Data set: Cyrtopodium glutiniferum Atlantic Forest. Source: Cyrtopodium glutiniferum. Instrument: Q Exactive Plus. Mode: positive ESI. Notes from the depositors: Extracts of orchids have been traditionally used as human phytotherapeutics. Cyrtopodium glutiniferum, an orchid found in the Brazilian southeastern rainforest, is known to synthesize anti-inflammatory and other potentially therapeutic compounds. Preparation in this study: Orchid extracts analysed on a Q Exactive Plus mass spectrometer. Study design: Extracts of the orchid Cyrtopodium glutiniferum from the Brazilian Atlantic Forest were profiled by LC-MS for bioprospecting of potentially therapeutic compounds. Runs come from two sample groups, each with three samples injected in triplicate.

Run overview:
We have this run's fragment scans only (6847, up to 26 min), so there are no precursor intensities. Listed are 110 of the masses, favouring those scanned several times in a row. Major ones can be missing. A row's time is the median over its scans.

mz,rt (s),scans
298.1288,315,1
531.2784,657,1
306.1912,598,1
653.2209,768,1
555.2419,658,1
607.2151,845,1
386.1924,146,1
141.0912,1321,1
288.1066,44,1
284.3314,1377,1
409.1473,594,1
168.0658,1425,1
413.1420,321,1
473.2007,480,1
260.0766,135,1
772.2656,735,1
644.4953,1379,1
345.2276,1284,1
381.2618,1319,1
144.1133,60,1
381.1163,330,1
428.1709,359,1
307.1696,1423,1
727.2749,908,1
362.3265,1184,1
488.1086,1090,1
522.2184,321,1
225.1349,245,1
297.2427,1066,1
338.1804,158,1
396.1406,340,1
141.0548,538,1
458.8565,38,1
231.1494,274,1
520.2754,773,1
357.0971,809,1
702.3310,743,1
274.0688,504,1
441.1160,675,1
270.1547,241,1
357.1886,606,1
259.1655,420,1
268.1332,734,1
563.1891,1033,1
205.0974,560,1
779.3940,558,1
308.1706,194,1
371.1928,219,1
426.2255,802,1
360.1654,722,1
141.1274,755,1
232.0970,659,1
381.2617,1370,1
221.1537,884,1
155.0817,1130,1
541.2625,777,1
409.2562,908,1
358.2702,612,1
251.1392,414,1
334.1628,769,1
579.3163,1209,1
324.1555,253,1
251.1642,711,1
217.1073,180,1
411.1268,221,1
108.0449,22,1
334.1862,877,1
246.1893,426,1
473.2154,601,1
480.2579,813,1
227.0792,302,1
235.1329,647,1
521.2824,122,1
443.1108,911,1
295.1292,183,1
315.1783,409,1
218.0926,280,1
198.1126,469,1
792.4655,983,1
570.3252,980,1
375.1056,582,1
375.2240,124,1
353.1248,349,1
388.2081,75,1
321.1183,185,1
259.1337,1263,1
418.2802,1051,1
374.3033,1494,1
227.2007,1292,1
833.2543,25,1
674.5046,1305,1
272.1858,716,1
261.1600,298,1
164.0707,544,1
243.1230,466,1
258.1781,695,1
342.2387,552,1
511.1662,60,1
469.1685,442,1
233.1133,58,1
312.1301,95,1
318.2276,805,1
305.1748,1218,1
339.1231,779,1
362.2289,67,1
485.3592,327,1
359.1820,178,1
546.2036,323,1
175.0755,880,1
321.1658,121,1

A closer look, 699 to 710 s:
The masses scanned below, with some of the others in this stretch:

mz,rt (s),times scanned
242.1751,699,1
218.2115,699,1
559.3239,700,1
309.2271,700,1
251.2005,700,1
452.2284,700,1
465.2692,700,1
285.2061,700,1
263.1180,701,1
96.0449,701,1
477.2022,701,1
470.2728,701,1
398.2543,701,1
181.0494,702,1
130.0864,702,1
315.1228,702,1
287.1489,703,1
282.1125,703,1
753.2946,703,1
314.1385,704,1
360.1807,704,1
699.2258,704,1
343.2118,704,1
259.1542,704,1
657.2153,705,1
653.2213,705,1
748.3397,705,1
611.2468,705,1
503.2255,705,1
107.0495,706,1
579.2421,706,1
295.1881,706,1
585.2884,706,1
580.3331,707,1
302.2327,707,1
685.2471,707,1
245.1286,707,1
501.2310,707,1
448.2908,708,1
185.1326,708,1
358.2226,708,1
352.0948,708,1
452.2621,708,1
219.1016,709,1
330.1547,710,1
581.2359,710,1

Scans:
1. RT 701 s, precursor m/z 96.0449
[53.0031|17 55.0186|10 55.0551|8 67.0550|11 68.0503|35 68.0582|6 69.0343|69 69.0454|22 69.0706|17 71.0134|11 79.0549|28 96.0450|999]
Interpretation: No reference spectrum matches. No confident formula. Neutral losses: HCN to 69.0343, CO to 68.0503.

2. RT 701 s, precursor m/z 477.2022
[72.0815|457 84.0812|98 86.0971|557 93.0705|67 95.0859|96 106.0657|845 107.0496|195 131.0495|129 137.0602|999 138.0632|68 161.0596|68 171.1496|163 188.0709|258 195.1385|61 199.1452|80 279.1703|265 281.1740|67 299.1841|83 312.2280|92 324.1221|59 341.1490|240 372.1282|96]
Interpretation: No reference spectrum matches. No confident formula. Low-mass fragments fit 171.1496 C9H19N2O+, 137.0602 C8H9O2+, 107.0496 C7H7O+, 106.0657 C7H8N+, 95.0859 C7H11+, 93.0705 C7H9+, 86.0971 C5H12N+, 84.0812 C5H10N+, 72.0815 C4H10N+.

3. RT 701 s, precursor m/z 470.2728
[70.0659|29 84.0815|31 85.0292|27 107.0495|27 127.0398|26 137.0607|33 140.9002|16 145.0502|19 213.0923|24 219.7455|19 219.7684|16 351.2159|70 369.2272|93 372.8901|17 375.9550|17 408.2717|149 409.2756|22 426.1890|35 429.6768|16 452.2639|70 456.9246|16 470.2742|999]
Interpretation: C22H41NNaO8+; most likely C22H41NO8 as [M+Na]+. No structure assigned. This ion alone may not settle the call.
Peak assignments:
70.0659 C4H8N+
84.0815 C5H10N+
85.0292 C4H5O2+
107.0495 C7H7O+
127.0398 C6H7O3+
137.0607 C8H9O2+
145.0502 C6H9O4+
213.0923 C14H13O2+
351.2159 C18H32NaO5+ (C4H9NO3 lost)
369.2272 C18H34NaO6+ (C4H7NO2 lost)
452.2639 C22H39NNaO7+ (H2O lost)
470.2742 C22H41NNaO8+ precursor

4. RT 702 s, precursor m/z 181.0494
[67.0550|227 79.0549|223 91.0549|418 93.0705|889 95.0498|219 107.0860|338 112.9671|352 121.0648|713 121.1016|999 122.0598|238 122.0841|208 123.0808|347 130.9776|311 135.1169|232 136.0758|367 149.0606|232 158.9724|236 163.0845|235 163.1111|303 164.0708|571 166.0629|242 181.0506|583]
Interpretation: Tentative composition C9H9O4+.

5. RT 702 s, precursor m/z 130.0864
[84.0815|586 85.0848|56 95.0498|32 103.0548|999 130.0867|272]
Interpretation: C6H12NO2+; most likely C6H11NO2 as [M+H]+. No structure assigned. Some main peaks are unassigned, so the spectrum may be mixed.

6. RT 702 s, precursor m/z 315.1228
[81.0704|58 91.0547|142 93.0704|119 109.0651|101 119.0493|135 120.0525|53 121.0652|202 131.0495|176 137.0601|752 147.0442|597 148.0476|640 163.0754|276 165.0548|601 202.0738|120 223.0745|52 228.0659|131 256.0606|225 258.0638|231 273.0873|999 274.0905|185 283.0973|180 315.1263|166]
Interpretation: C18H19O5+; most likely C18H18O5 as [M+H]+. No structure assigned.
Peak assignments:
81.0704 C6H9+
91.0547 C7H7+
93.0704 C7H9+
109.0651 C7H9O+
119.0493 C8H7O+ (C10H12O4 lost)
121.0652 C8H9O+ (C10H10O4 lost)
131.0495 C9H7O+ (C9H12O4 lost)
137.0601 C8H9O2+ (C10H10O3 lost)
147.0442 C9H7O2+ (C9H12O3 lost)
163.0754 C10H11O2+ (C8H8O3 lost)
165.0548 C9H9O3+ (C9H10O2 lost)
283.0973 C17H15O4+ (CH4O lost)
315.1263 C18H19O5+ precursor

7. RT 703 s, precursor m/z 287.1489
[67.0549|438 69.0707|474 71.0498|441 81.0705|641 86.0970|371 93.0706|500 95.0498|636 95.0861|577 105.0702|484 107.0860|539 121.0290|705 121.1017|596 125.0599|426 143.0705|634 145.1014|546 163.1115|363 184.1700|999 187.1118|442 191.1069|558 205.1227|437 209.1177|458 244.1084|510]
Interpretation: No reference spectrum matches. No confident formula. Neutral losses: C6H12O6 to 107.0860. Low-mass fragments fit 143.0705 C7H11O3+, 125.0599 C7H9O2+, 121.1017 C9H13+, 107.0860 C8H11+, 105.0702 C8H9+, 95.0861 C7H11+, 95.0498 C6H7O+, 93.0706 C7H9+, 86.0970 C5H12N+, 81.0705 C6H9+, 71.0498 C4H7O+, 67.0549 C5H7+.

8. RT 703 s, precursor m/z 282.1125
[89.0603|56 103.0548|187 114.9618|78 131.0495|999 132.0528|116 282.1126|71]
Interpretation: Tentative composition C17H16NO3+.
Peak assignments:
103.0548 C8H7+ (C9H9NO3 lost)
131.0495 C9H7O+ (C8H9NO2 lost)
282.1126 C17H16NO3+ precursor

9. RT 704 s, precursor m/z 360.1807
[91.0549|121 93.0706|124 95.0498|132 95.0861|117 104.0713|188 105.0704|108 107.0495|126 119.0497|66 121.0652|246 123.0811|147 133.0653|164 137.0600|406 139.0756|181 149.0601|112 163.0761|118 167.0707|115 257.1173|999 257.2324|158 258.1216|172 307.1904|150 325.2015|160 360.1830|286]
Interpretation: The ion is C20H26NO5+.
Peak assignments:
91.0549 C7H7+
93.0706 C7H9+
95.0498 C6H7O+
95.0861 C7H11+
104.0713 C4H10NO2+
105.0704 C8H9+
107.0495 C7H7O+
119.0497 C8H7O+
121.0652 C8H9O+
123.0811 C8H11O+
133.0653 C9H9O+
137.0600 C8H9O2+
139.0756 C8H11O2+
149.0601 C9H9O2+
163.0761 C10H11O2+ (C10H15NO3 lost)
167.0707 C9H11O3+ (C11H15NO2 lost)
360.1830 C20H26NO5+ precursor

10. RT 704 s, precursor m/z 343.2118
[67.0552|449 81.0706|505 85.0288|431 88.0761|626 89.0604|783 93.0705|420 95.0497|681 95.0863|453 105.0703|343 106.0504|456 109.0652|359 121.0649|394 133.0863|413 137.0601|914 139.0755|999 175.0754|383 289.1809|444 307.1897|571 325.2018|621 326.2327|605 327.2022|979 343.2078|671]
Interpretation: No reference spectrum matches. No confident formula. Neutral losses: H2O to 325.2018, 3 H2O to 289.1809. Low-mass fragments fit 133.0863 C6H13O3+, 121.0649 C8H9O+, 109.0652 C7H9O+, 106.0504 C3H8NO3+, 105.0703 C8H9+, 95.0863 C7H11+, 95.0497 C6H7O+, 93.0705 C7H9+, 89.0604 C4H9O2+, 88.0761 C4H10NO+, 85.0288 C4H5O2+, 81.0706 C6H9+.

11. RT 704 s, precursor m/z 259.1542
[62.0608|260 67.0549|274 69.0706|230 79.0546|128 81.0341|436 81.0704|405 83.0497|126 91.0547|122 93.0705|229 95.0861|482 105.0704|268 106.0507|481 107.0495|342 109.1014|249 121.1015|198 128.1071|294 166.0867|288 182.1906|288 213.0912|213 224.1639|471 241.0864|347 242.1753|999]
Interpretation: Tentative composition C13H23O5+. This ion alone may not settle the call.

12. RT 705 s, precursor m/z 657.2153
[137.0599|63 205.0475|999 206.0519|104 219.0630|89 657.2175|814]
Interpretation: Tentative composition C31H38NaO14+.
Peak assignments:
137.0599 C8H9O2+
205.0475 C9H10NaO4+
219.0630 C10H12NaO4+
657.2175 C31H38NaO14+ precursor

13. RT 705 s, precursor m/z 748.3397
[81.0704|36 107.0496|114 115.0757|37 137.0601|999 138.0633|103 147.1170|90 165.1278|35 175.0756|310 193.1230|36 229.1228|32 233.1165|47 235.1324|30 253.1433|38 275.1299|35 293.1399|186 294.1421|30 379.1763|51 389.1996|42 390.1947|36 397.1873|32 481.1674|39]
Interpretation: C34H54NO17+; most likely C34H50O17 as [M+NH4]+. No structure assigned. This ion alone may not settle the call.
Peak assignments:
107.0496 C7H7O+
137.0601 C8H9O2+
147.1170 C11H15+
175.0756 C11H11O2+
293.1399 C16H21O5+
379.1763 C20H27O7+

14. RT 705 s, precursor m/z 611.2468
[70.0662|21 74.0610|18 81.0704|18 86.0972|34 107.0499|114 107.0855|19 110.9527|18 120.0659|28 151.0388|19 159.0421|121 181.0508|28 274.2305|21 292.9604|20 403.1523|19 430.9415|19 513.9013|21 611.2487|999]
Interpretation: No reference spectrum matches. No confident formula. Low-mass fragments fit 120.0659 C4H10NO3+, 107.0855 C8H11+, 107.0499 C7H7O+, 86.0972 C5H12N+, 81.0704 C6H9+.

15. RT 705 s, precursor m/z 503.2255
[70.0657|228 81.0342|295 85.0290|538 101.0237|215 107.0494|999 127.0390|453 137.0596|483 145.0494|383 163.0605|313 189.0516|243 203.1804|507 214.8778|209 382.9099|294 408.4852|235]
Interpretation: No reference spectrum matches. No confident formula. Low-mass fragments fit 163.0605 C6H11O5+, 107.0494 C7H7O+, 101.0237 C4H5O3+, 85.0290 C4H5O2+, 81.0342 C5H5O+, 70.0657 C4H8N+.

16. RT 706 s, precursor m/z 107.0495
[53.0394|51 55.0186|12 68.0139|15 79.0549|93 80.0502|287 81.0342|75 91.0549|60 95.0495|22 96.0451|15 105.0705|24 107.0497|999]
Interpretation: The ion is C7H7O+. May be an in-source fragment.

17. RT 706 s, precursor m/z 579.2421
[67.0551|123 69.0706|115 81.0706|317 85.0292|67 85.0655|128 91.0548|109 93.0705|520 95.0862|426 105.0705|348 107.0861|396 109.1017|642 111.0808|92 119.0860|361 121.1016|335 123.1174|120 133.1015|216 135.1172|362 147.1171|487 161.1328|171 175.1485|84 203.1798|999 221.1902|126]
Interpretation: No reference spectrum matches. Candidate ion formulas, none certain: C22H44O15P+ 0.47; C27H40NaO12+ 0.20. Low-mass fragments fit 161.1328 C12H17+, 147.1171 C11H15+, 135.1172 C10H15+, 133.1015 C10H13+, 123.1174 C9H15+, 121.1016 C9H13+, 119.0860 C9H11+, 111.0808 C7H11O+, 109.1017 C8H13+, 107.0861 C8H11+, 105.0705 C8H9+, 95.0862 C7H11+, 93.0705 C7H9+, 91.0548 C7H7+, 85.0655 C5H9O+, 85.0292 C4H5O2+, 81.0706 C6H9+, 69.0706 C5H9+.

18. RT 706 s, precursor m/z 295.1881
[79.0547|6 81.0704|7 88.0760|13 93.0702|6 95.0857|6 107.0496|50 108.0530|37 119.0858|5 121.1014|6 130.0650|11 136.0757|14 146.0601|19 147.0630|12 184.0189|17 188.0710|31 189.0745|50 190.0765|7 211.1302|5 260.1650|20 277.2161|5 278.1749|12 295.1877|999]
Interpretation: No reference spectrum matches. No confident formula. Low-mass fragments fit 95.0857 C7H11+, 93.0702 C7H9+, 88.0760 C4H10NO+, 81.0704 C6H9+, 79.0547 C6H7+.

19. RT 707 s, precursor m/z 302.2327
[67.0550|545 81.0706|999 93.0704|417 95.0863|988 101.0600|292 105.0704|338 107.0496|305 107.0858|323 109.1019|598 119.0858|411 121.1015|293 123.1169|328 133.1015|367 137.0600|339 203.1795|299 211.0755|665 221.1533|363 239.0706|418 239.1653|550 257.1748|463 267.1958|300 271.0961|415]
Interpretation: Tentative composition C16H32NO4+.
Peak assignments:
67.0550 C5H7+
81.0706 C6H9+
93.0704 C7H9+
95.0863 C7H11+
101.0600 C5H9O2+
105.0704 C8H9+
107.0496 C7H7O+
107.0858 C8H11+
109.1019 C8H13+ (C8H19NO4 lost)
119.0858 C9H11+
121.1015 C9H13+
123.1169 C9H15+ (C7H17NO4 lost)
133.1015 C10H13+
137.0600 C8H9O2+
203.1795 C15H23+
239.1653 C14H23O3+
267.1958 C16H27O3+ (H2O + NH3 lost)

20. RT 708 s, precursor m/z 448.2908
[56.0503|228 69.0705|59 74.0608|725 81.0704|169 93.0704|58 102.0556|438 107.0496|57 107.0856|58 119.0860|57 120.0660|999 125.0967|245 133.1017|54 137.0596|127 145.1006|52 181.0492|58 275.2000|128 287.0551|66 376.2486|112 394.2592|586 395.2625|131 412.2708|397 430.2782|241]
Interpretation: C22H42NO8+; most likely C22H41NO8 as [M+H]+. No structure assigned.
Peak assignments:
56.0503 C3H6N+
69.0705 C5H9+
74.0608 C3H8NO+
81.0704 C6H9+
93.0704 C7H9+
102.0556 C4H8NO2+
107.0496 C7H7O+
107.0856 C8H11+
119.0860 C9H11+
120.0660 C4H10NO3+
125.0967 C8H13O+
133.1017 C10H13+
137.0596 C8H9O2+
412.2708 C22H38NO6+ (2 H2O lost)

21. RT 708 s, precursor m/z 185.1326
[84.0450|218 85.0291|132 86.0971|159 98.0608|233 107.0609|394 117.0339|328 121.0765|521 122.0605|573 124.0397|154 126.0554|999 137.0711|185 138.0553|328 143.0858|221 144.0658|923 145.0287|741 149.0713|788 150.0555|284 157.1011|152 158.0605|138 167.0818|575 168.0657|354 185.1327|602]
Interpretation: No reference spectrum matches. No confident formula. Neutral losses: C2H4 to 157.1011, C3H6 to 143.0858. Low-mass fragments fit 143.0858 C11H11+.

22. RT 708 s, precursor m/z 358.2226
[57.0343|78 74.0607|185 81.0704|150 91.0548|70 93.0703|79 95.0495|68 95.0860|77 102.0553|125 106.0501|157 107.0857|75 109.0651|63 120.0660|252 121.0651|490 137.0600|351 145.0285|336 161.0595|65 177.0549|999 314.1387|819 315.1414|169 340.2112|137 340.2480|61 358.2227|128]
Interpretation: C18H32NO6+; most likely C18H31NO6 as [M+H]+. No structure assigned.
Peak assignments:
57.0343 C3H5O+
74.0607 C3H8NO+
81.0704 C6H9+
91.0548 C7H7+
93.0703 C7H9+
95.0495 C6H7O+
95.0860 C7H11+
102.0553 C4H8NO2+
106.0501 C3H8NO3+
107.0857 C8H11+
109.0651 C7H9O+
120.0660 C4H10NO3+
121.0651 C8H9O+
137.0600 C8H9O2+
145.0285 C9H5O2+
161.0595 C10H9O2+
177.0549 C10H9O3+
358.2227 C18H32NO6+ precursor

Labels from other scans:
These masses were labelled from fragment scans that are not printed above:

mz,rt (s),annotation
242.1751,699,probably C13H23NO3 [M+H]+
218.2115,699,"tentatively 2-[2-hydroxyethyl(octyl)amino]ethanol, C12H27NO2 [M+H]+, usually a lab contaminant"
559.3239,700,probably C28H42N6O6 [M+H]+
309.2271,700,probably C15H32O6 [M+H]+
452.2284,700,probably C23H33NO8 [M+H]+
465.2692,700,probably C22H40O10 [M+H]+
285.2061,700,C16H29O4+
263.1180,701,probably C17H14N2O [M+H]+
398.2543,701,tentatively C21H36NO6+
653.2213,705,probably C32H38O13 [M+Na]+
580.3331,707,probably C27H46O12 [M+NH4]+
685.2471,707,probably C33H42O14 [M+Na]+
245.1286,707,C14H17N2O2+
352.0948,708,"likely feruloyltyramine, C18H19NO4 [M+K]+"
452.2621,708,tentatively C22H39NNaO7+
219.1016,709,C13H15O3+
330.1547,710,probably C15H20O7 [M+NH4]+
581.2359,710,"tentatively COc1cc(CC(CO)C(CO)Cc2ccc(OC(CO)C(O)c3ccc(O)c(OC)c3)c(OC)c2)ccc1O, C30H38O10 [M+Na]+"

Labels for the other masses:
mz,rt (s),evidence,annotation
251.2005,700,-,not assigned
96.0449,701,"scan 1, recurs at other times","not assigned (perhaps background, or a peak's tail)"
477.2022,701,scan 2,not assigned
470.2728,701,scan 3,probably C22H41NO8 [M+Na]+
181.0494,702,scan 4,tentatively C9H9O4+
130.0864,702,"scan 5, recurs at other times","probably C6H11NO2 [M+H]+ (the spectrum may be mixed) (perhaps background, or a peak's tail)"
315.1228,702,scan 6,probably C18H18O5 [M+H]+
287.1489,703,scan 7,not assigned
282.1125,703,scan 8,tentatively C17H16NO3+
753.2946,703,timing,probably [M+Na]+ of the molecule that gives 748.3397 (C34H50O17)
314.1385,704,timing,probably [M+H]+ of the molecule that gives 352.0948 (likely feruloyltyramine)
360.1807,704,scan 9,C20H26NO5+
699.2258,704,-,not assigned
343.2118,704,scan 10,not assigned
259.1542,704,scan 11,tentatively C13H23O5+
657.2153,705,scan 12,tentatively C31H38NaO14+
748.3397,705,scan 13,probably C34H50O17 [M+NH4]+
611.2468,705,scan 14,not assigned
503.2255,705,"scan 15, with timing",probably [M+K]+ of the molecule that gives 465.2692 (C22H40O10)
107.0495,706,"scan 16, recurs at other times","probably C7H7O+ (perhaps background, or a peak's tail)"
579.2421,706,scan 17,not assigned
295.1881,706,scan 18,not assigned
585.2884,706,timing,probably [M+Na]+ of the molecule that gives 580.3331 (C27H46O12)
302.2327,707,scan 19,tentatively C16H32NO4+
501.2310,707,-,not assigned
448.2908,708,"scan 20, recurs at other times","probably C22H41NO8 [M+H]+ (perhaps background, or a peak's tail)"
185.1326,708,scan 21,not assigned
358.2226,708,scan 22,probably C18H31NO6 [M+H]+

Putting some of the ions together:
- At 700 s, 2 masses probably come from one molecule, C22H40O10: 465.2692 [M+H]+ and 503.2255 [M+K]+.
- At 705 s, 2 masses probably come from one molecule, C34H50O17: 748.3397 [M+NH4]+ and 753.2946 [M+Na]+.
- At 707 s, 2 masses probably come from one molecule, C27H46O12: 580.3331 [M+NH4]+ and 585.2884 [M+Na]+.
- At 708 s, 2 masses probably come from one molecule, likely feruloyltyramine (C18H19NO4): 352.0948 [M+K]+ and 314.1385 [M+H]+.